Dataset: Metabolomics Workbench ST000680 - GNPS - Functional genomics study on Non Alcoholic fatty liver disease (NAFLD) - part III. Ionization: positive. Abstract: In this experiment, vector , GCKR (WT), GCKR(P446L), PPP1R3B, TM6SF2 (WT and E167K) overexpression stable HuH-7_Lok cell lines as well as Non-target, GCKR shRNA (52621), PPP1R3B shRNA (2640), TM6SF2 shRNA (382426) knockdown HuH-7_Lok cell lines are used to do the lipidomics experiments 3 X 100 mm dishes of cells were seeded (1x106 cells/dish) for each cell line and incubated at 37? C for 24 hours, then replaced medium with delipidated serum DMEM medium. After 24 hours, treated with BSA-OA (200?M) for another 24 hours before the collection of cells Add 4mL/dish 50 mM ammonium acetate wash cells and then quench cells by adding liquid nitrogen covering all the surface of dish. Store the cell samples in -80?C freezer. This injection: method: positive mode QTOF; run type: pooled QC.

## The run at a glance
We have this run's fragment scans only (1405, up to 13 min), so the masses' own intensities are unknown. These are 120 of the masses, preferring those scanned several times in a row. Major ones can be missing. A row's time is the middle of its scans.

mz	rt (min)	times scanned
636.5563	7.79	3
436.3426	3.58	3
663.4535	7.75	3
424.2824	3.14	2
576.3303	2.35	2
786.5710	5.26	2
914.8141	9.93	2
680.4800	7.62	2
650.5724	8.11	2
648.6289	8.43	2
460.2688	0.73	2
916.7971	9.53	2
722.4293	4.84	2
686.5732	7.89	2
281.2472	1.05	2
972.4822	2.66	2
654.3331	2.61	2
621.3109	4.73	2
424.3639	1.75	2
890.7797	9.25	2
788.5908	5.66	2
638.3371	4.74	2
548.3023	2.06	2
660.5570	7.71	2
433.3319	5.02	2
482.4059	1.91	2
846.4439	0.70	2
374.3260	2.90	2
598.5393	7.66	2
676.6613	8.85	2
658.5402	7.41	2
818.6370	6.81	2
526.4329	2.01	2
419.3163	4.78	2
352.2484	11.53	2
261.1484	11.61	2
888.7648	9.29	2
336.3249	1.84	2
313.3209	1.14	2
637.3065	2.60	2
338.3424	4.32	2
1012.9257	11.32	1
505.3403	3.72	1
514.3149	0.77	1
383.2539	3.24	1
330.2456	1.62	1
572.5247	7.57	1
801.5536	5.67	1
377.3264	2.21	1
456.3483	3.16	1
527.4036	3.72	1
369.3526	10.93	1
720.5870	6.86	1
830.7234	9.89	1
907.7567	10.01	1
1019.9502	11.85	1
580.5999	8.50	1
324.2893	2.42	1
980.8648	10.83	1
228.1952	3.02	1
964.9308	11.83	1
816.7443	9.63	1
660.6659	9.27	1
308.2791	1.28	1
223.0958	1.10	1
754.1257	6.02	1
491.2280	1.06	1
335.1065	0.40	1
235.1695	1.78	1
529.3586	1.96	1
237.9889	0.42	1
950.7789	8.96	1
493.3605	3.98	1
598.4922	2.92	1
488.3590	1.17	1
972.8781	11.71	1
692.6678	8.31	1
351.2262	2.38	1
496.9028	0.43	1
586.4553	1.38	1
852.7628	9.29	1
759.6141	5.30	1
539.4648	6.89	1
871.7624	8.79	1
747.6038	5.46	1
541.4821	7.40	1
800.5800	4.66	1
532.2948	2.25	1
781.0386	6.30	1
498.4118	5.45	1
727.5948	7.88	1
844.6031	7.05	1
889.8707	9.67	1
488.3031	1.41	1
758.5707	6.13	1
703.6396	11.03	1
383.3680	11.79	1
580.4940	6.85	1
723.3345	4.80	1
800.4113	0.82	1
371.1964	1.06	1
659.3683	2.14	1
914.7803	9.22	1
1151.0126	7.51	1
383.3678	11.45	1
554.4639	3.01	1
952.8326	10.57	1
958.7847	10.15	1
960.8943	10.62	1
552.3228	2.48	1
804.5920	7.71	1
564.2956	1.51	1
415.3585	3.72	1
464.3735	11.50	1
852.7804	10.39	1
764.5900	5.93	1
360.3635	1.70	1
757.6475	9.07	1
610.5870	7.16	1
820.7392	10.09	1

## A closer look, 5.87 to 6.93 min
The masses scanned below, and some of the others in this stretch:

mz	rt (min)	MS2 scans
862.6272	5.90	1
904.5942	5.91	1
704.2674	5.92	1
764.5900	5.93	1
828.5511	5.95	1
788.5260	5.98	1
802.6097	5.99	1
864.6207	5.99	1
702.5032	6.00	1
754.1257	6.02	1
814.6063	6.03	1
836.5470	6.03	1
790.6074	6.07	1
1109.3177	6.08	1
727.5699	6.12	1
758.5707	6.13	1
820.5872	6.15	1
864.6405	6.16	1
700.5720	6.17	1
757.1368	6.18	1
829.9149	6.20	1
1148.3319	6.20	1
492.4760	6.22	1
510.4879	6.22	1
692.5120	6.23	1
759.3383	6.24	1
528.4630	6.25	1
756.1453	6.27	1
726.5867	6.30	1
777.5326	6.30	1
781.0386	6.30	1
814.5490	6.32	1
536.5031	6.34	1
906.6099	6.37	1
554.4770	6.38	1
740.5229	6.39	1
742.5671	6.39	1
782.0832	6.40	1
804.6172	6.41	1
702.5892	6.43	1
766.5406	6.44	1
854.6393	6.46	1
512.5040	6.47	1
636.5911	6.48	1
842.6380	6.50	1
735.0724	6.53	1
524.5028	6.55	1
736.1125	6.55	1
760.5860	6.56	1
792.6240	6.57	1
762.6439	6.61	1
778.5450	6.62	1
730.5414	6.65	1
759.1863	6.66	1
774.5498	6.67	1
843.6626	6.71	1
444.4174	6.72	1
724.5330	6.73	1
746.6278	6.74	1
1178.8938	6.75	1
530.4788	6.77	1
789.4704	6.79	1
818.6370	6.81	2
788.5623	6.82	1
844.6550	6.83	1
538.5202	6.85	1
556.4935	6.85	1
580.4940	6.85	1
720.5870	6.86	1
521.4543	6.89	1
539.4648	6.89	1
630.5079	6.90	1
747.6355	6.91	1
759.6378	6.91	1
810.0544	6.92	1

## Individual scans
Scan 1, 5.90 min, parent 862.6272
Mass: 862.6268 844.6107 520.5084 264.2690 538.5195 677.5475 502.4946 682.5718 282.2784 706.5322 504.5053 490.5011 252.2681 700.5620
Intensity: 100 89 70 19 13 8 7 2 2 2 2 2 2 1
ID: A weak lead: Hex2Cer 34:1;O2, C46H87NO13, [M+H]+. Confidence 0.67.
Assigned peaks:
- m/z 264.2690 C18H34N+
- m/z 520.5084 C34H66NO2+
- m/z 538.5195 C34H68NO3+
- m/z 844.6107 C46H86NO12+ (loss of H2O)
- m/z 862.6268 C46H88NO13+ (precursor)

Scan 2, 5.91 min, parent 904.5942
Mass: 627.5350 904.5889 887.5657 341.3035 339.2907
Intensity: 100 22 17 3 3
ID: C47H87NO13P+; most likely C47H83O13P as [M+NH4]+. No structure assigned. Confidence 1.00.
Assigned peaks:
- m/z 627.5350 C41H71O4+
- m/z 887.5657 C47H84O13P+ (loss of NH3)
- m/z 904.5889 C47H87NO13P+ (precursor)

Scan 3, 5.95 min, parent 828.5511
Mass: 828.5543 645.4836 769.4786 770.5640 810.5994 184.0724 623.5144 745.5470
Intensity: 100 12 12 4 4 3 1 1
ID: C46H80NNaO8P+; most likely C46H80NO8P as [M+Na]+. No structure assigned. Confidence 0.90. Likely class: Glycerophospholipids.
Assigned peaks:
- m/z 769.4786 C43H71NaO8P+ (loss of C3H9N)
- m/z 828.5543 C46H80NNaO8P+ (precursor)

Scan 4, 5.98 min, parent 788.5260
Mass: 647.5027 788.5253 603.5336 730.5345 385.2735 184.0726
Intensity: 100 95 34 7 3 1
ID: Lipid: PE 40:8 (C45H74NO8P, [M+H]+).
Assigned peaks:
- m/z 603.5336 C39H71O4+
- m/z 647.5027 C43H67O4+
- m/z 788.5253 C45H75NO8P+ (precursor)

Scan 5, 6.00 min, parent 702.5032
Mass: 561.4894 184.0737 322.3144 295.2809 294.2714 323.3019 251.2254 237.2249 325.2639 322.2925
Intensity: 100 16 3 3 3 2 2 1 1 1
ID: Ion formula probably C38H73NO8P+. Confidence 0.87.
Assigned peaks:
- m/z 184.0737 C5H15NO4P+
- m/z 561.4894 C36H65O4+

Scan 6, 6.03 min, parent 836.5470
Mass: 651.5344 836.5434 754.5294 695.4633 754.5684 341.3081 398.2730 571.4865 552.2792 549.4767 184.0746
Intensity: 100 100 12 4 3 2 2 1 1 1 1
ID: phosphatidylserine; PS 40:6; C46H78NO10P; [M+H]+.
Assigned peaks:
- m/z 695.4633 C39H68O8P+
- m/z 836.5434 C46H79NO10P+ (precursor)

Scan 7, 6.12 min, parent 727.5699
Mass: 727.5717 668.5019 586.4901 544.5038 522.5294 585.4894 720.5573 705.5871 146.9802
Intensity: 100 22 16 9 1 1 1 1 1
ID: A weak lead: SM 34:0;O2, C39H81N2O6P, [M+Na]+. This scan alone may not settle the call. Confidence 0.64.
Assigned peaks:
- m/z 544.5038 C34H67NNaO2+
- m/z 668.5019 C36H72NNaO6P+ (loss of C3H9N)
- m/z 727.5717 C39H81N2NaO6P+ (precursor)

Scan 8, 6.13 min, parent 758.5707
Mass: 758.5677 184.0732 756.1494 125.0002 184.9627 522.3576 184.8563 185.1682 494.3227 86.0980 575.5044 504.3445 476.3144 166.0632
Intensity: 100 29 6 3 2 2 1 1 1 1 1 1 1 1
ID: [M+H]+ of PC 34:2, C42H80NO8P (rule-based lipid annotation).
Assigned peaks:
- m/z 125.0002 C2H6O4P+
- m/z 184.0732 C5H15NO4P+
- m/z 494.3227 C24H49NO7P+
- m/z 522.3576 C26H53NO7P+
- m/z 758.5677 C42H81NO8P+ (precursor)

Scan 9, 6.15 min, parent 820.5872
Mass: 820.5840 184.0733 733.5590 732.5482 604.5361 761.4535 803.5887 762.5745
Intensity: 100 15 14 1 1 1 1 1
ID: Ion formula probably C47H83NO8P+. Confidence 0.85. Likely class: Glycerophospholipids.
Assigned peaks:
- m/z 184.0733 C5H15NO4P+
- m/z 820.5840 C47H83NO8P+ (precursor)

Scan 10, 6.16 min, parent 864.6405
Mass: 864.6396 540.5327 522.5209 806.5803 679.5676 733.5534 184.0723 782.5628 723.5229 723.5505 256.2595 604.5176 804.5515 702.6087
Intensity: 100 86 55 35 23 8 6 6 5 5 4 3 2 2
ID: Ion formula C46H90NO13+; adduct and structure open. This scan alone may not settle the call.

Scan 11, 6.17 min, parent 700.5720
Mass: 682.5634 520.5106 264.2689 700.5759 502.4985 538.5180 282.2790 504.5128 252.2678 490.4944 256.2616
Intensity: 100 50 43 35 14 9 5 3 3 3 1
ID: HexCer 18:1;O2/16:0, C40H77NO8, [M+H]+; hexosylceramide by its class-specific fragments.
Assigned peaks:
- m/z 264.2689 C18H34N+
- m/z 282.2790 C18H36NO+
- m/z 502.4985 C34H64NO+
- m/z 520.5106 C34H66NO2+
- m/z 538.5180 C34H68NO3+
- m/z 682.5634 C40H76NO7+ (loss of H2O)
- m/z 700.5759 C40H78NO8+ (precursor)

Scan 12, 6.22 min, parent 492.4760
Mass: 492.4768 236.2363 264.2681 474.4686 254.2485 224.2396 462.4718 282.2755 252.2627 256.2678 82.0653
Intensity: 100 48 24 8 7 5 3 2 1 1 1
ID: Ion formula C32H62NO2+; adduct and structure open. Confidence 1.00. Likely class: Sphingolipids.
Assigned peaks:
- m/z 236.2363 C16H30N+
- m/z 254.2485 C16H32NO+
- m/z 264.2681 C18H34N+
- m/z 474.4686 C32H60NO+ (loss of H2O)
- m/z 492.4768 C32H62NO2+ (precursor)

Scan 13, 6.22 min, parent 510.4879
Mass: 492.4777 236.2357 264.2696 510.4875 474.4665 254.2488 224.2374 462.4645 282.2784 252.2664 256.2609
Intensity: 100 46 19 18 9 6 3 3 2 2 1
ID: A weak lead: Cer 32:1;O2, C32H63NO3, [M+H]+. Confidence 0.65.
Assigned peaks:
- m/z 254.2488 C16H32NO+
- m/z 264.2696 C18H34N+
- m/z 474.4665 C32H60NO+ (loss of 2 H2O)
- m/z 492.4777 C32H62NO2+ (loss of H2O)
- m/z 510.4875 C32H64NO3+ (precursor)

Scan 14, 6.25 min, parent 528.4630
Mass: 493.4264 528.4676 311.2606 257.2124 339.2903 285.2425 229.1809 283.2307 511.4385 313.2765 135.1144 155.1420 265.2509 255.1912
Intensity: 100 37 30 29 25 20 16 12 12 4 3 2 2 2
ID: Level 3: DG 28:1 | C31H58O5 | [M+NH4]+.
Assigned peaks:
- m/z 229.1809 C13H25O3+
- m/z 257.2124 C15H29O3+
- m/z 283.2307 C20H29N+•
- m/z 285.2425 C17H33O3+
- m/z 339.2903 C21H39O3+
- m/z 493.4264 C31H57O4+ (loss of H2O + NH3)
- m/z 528.4676 C31H62NO5+ (precursor)

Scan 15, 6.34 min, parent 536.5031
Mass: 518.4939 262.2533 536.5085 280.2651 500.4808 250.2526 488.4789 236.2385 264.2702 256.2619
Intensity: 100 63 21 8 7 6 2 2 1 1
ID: C34H66NO3+; most likely C34H65NO3 as [M+H]+. No structure assigned. Confidence 1.00. Likely class: Sphingolipids.
Assigned peaks:
- m/z 250.2526 C17H32N+
- m/z 262.2533 C18H32N+
- m/z 500.4808 C34H62NO+ (loss of 2 H2O)
- m/z 518.4939 C34H64NO2+ (loss of H2O)
- m/z 536.5085 C34H66NO3+ (precursor)

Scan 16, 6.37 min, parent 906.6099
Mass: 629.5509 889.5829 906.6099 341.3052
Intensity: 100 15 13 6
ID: A weak lead: PI 38:3, C47H85O13P, [M+NH4]+. Confidence 0.50.
Assigned peaks:
- m/z 341.3052 C21H41O3+
- m/z 629.5509 C41H73O4+
- m/z 889.5829 C47H86O13P+ (loss of NH3)
- m/z 906.6099 C47H89NO13P+ (precursor)

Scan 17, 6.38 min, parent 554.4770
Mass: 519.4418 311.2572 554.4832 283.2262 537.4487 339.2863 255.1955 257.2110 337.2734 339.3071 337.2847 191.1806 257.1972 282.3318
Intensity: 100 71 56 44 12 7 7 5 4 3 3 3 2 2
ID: The fragments point to diacylglycerol: DG 14:1_16:1, C33H60O5, [M+NH4]+.
Assigned peaks:
- m/z 255.1955 C15H27O3+
- m/z 257.2110 C15H29O3+
- m/z 283.2262 C17H31O3+
- m/z 311.2572 C19H35O3+
- m/z 519.4418 C33H59O4+ (loss of H2O + NH3)
- m/z 537.4487 C33H61O5+ (loss of NH3)
- m/z 554.4832 C33H64NO5+ (precursor)

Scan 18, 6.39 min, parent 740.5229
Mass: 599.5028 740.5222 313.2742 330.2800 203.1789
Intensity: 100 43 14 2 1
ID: Ion formula C41H75NO8P+; adduct and structure open. Confidence 1.00.
Assigned peaks:
- m/z 313.2742 C19H37O3+
- m/z 599.5028 C39H67O4+
- m/z 740.5222 C41H75NO8P+ (precursor)

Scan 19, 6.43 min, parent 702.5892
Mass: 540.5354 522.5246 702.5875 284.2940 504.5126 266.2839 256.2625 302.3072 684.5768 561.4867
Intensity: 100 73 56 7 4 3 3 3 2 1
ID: Tentative: HexCer 34:0;O2 (C40H79NO8, [M+H]+). Sum composition; the individual chains are not resolved.
Assigned peaks:
- m/z 256.2625 C16H34NO+
- m/z 266.2839 C18H36N+
- m/z 284.2940 C18H38NO+
- m/z 504.5126 C34H66NO+
- m/z 522.5246 C34H68NO2+
- m/z 540.5354 C34H70NO3+
- m/z 702.5875 C40H80NO8+ (precursor)

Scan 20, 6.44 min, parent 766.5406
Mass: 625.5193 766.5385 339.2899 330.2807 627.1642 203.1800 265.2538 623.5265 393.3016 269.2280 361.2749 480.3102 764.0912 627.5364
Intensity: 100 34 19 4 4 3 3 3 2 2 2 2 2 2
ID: PE 38:5, C43H76NO8P, [M+H]+; phosphatidylethanolamine by its class-specific fragments. Sum composition; the individual chains are not resolved.
Assigned peaks:
- m/z 330.2807 C22H36NO+
- m/z 339.2899 C21H39O3+
- m/z 625.5193 C41H69O4+
- m/z 766.5385 C43H77NO8P+ (precursor)

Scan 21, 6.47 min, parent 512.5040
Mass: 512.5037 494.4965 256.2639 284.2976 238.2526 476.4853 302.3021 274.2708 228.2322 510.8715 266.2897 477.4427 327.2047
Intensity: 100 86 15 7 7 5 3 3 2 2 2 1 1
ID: [M+H]+ of Cer 32:0;O2, C32H65NO3; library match, given at the level the spectrum supports. Only the total of carbons and double bonds is known.
Assigned peaks:
- m/z 228.2322 C14H30NO+
- m/z 238.2526 C16H32N+
- m/z 256.2639 C16H34NO+
- m/z 512.5037 C32H66NO3+ (precursor)

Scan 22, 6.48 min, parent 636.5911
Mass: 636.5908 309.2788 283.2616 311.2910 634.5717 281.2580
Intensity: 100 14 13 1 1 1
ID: C40H78NO4+; most likely C40H78NO4 as [M]+. No structure assigned. Confidence 0.85.
Possible structures for C40H78NO4 [M]+ (probability):
- CCCCCCCCC=CCCCCCCCC(=O)OCC[N+](C)(C)CCOC(=O)CCCCCCCCCCCCCCC (in silico): 0.21
- none of these: 0.79
Assigned peaks:
- m/z 283.2616 C18H35O2+
- m/z 309.2788 C20H37O2+
- m/z 636.5908 C40H78NO4+ (precursor)

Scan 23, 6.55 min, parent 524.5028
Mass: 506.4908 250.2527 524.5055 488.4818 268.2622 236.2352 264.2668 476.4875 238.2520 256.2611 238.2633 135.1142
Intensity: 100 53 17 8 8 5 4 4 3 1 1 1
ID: A weak lead: Cer 33:1;O2, C33H65NO3, [M+H]+. Confidence 0.52.
Assigned peaks:
- m/z 250.2527 C17H32N+
- m/z 268.2622 C17H34NO+
- m/z 488.4818 C33H62NO+ (loss of 2 H2O)
- m/z 506.4908 C33H64NO2+ (loss of H2O)
- m/z 524.5055 C33H66NO3+ (precursor)

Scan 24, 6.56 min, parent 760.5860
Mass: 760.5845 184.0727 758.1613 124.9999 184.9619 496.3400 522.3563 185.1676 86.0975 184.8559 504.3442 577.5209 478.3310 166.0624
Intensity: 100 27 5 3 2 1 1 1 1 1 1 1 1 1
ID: PC 34:1, C42H82NO8P, [M+H]+; phosphatidylcholine by its class-specific fragments.
Assigned peaks:
- m/z 124.9999 C2H6O4P+
- m/z 184.0727 C5H15NO4P+
- m/z 496.3400 C24H51NO7P+
- m/z 522.3563 C26H53NO7P+
- m/z 760.5845 C42H83NO8P+ (precursor)

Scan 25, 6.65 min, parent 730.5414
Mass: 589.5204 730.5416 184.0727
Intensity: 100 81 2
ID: Ion formula probably C40H77NO8P+. Confidence 0.68.
Assigned peaks:
- m/z 589.5204 C38H69O4+
- m/z 730.5416 C40H77NO8P+ (precursor)

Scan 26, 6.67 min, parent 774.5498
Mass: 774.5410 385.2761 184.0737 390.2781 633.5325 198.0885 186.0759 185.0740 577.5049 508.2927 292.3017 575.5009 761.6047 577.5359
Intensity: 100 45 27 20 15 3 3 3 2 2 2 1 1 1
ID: Ion formula C45H77NO7P+; adduct and structure open. Confidence 0.99.
Assigned peaks:
- m/z 184.0737 C5H15NO4P+
- m/z 198.0885 C6H17NO4P+
- m/z 774.5410 C45H77NO7P+ (precursor)

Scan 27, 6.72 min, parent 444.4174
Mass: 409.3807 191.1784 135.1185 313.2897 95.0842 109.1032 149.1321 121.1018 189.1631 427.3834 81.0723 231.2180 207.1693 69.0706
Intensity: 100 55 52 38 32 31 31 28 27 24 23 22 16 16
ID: Mass differences fit H2O + NH3 to 409.3807. Fragments with one fitting formula: 149.1321 C11H17+, 121.1018 C9H13+, 69.0706 C5H9+.

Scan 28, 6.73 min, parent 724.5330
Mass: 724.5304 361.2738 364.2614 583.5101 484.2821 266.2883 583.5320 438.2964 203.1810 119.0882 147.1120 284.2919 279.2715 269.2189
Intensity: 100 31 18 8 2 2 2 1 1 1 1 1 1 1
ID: A weak lead: PE O-36:5, C41H74NO7P, [M+H]+. Confidence 0.58.
Assigned peaks:
- m/z 361.2738 C23H37O3+
- m/z 484.2821 C25H43NO6P+
- m/z 583.5101 C39H67O3+
- m/z 724.5304 C41H75NO7P+ (precursor)

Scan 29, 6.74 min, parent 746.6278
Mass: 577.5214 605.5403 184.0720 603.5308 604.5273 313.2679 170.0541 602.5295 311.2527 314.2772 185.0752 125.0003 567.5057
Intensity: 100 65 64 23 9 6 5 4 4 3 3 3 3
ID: A weak lead: SM 37:1;O2, C42H85N2O6P, [M+H]+. The selected precursor is its M+1 isotope peak. Confidence 0.50.

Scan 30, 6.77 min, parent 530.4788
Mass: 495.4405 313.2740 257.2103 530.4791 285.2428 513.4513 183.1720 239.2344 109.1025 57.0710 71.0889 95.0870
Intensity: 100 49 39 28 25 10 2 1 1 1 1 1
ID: Fragments are those of a diacylglycerol. Mass fits DG 28:0, C31H60O5, as [M+NH4]+.
Assigned peaks:
- m/z 257.2103 C15H29O3+
- m/z 285.2428 C17H33O3+
- m/z 313.2740 C19H37O3+
- m/z 495.4405 C31H59O4+ (loss of H2O + NH3)
- m/z 513.4513 C31H61O5+ (loss of NH3)
- m/z 530.4791 C31H64NO5+ (precursor)

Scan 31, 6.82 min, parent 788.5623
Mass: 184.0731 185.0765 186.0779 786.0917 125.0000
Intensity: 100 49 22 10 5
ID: [M+H]+ of PC O-38:8, C46H78NO7P (rule-based lipid annotation). Only the total of carbons and double bonds is known.
Assigned peaks:
- m/z 125.0000 C2H6O4P+
- m/z 184.0731 C5H15NO4P+

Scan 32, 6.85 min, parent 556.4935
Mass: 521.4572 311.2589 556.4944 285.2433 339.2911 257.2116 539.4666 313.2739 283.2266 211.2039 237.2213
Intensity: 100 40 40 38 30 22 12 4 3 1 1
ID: Lipid: DG 30:1 (C33H62O5, [M+NH4]+). Only the total of carbons and double bonds is known.
Assigned peaks:
- m/z 257.2116 C15H29O3+
- m/z 285.2433 C17H33O3+
- m/z 311.2589 C19H35O3+
- m/z 339.2911 C21H39O3+
- m/z 521.4572 C33H61O4+ (loss of H2O + NH3)
- m/z 539.4666 C33H63O5+ (loss of NH3)
- m/z 556.4944 C33H66NO5+ (precursor)

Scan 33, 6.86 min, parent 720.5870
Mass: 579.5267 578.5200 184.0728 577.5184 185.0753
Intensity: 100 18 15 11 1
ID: Ion formula probably C40H83NO7P+. Confidence 0.68.
Assigned peaks:
- m/z 184.0728 C5H15NO4P+
- m/z 577.5184 C37H69O4+

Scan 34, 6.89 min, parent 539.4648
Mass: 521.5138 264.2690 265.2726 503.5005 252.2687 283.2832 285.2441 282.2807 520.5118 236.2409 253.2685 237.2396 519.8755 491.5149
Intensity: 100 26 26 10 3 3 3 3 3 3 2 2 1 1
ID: Appears at about the same time as scan 32, and the two masses fit one molecule, C33H62O5, as [M+NH4]+ there and [M+H]+ here. So this ion is probably C33H63O5+.

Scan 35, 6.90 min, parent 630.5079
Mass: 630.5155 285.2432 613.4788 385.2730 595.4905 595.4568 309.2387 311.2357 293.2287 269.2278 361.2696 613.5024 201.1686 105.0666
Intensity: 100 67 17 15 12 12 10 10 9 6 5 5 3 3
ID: Mass differences fit NH3 to 613.4788. Candidate ion formulas, none certain: C37H69NNaO5+, score 0.10.

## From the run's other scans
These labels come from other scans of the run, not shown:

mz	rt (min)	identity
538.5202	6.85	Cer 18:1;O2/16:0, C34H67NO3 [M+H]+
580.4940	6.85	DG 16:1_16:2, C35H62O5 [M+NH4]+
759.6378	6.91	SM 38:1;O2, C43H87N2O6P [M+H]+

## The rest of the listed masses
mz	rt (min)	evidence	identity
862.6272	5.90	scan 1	tentatively Hex2Cer 34:1;O2, C46H87NO13 [M+H]+
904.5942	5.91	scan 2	probably C47H83O13P [M+NH4]+
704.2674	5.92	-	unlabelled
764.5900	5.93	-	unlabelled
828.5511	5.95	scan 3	probably C46H80NO8P [M+Na]+
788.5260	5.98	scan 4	PE 40:8, C45H74NO8P [M+H]+
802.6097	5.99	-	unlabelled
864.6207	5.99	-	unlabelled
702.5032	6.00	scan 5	tentatively C38H73NO8P+
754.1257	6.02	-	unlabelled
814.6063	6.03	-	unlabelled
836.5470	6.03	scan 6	PS 40:6, C46H78NO10P [M+H]+
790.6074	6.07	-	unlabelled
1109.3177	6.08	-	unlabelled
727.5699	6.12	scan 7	tentatively SM 34:0;O2, C39H81N2O6P [M+Na]+
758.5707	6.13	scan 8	PC 34:2, C42H80NO8P [M+H]+
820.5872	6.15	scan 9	tentatively C47H83NO8P+
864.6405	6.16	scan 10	probably C46H90NO13+
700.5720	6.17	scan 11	HexCer 18:1;O2/16:0, C40H77NO8 [M+H]+
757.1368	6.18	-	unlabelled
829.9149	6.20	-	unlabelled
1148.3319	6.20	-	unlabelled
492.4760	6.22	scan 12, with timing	probably [M+H-H2O]+ of the molecule that gives 510.4879 (tentatively Cer 32:1;O2)
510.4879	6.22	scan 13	tentatively Cer 32:1;O2, C32H63NO3 [M+H]+
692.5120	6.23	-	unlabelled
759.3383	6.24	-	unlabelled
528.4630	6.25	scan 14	DG 28:1, C31H58O5 [M+NH4]+
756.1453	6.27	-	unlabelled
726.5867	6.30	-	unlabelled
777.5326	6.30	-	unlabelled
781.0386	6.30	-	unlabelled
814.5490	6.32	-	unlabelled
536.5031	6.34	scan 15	probably C34H65NO3 [M+H]+
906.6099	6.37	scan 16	tentatively PI 38:3, C47H85O13P [M+NH4]+
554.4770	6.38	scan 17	DG 14:1_16:1, C33H60O5 [M+NH4]+
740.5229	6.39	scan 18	C41H75NO8P+
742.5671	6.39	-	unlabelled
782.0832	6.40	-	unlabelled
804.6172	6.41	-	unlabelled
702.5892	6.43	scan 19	tentatively HexCer 34:0;O2 or an isomer, C40H79NO8 [M+H]+
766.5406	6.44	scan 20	PE 38:5, C43H76NO8P [M+H]+
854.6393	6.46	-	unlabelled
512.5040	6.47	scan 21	putatively Cer 32:0;O2, C32H65NO3 [M+H]+
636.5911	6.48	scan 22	probably C40H78NO4 [M]+
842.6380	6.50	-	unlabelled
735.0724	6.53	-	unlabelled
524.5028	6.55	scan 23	tentatively Cer 33:1;O2, C33H65NO3 [M+H]+
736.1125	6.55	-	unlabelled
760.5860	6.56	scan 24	PC 34:1, C42H82NO8P [M+H]+
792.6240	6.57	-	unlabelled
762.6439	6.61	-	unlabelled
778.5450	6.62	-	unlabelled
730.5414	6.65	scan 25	tentatively C40H77NO8P+
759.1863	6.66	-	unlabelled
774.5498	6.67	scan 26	C45H77NO7P+
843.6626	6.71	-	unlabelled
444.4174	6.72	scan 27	unlabelled
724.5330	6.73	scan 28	tentatively PE O-36:5, C41H74NO7P [M+H]+
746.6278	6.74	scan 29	perhaps an isotope peak of C42H86N2O6P+
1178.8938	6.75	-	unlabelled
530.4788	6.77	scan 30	DG 28:0, C31H60O5 [M+NH4]+
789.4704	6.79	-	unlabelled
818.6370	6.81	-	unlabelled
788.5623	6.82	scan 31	PC O-38:8, C46H78NO7P [M+H]+
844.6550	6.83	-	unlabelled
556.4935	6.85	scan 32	DG 30:1, C33H62O5 [M+NH4]+
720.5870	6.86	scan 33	tentatively C40H83NO7P+
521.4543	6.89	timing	probably [M+H-H2O]+ of the molecule that gives 556.4935 (DG 30:1)
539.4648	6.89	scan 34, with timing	probably [M+H]+ of the molecule that gives 556.4935 (DG 30:1)
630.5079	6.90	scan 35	unlabelled
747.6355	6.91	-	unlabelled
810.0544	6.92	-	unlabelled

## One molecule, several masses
- At 6.22 min, 2 masses probably come from one molecule, tentatively Cer 32:1;O2 (C32H63NO3): 510.4879 [M+H]+ and 492.4760 [M+H-H2O]+.
- At 6.85 min, 3 masses probably come from one molecule, DG 30:1 (C33H62O5): 556.4935 [M+NH4]+, 539.4648 [M+H]+ and 521.4543 [M+H-H2O]+.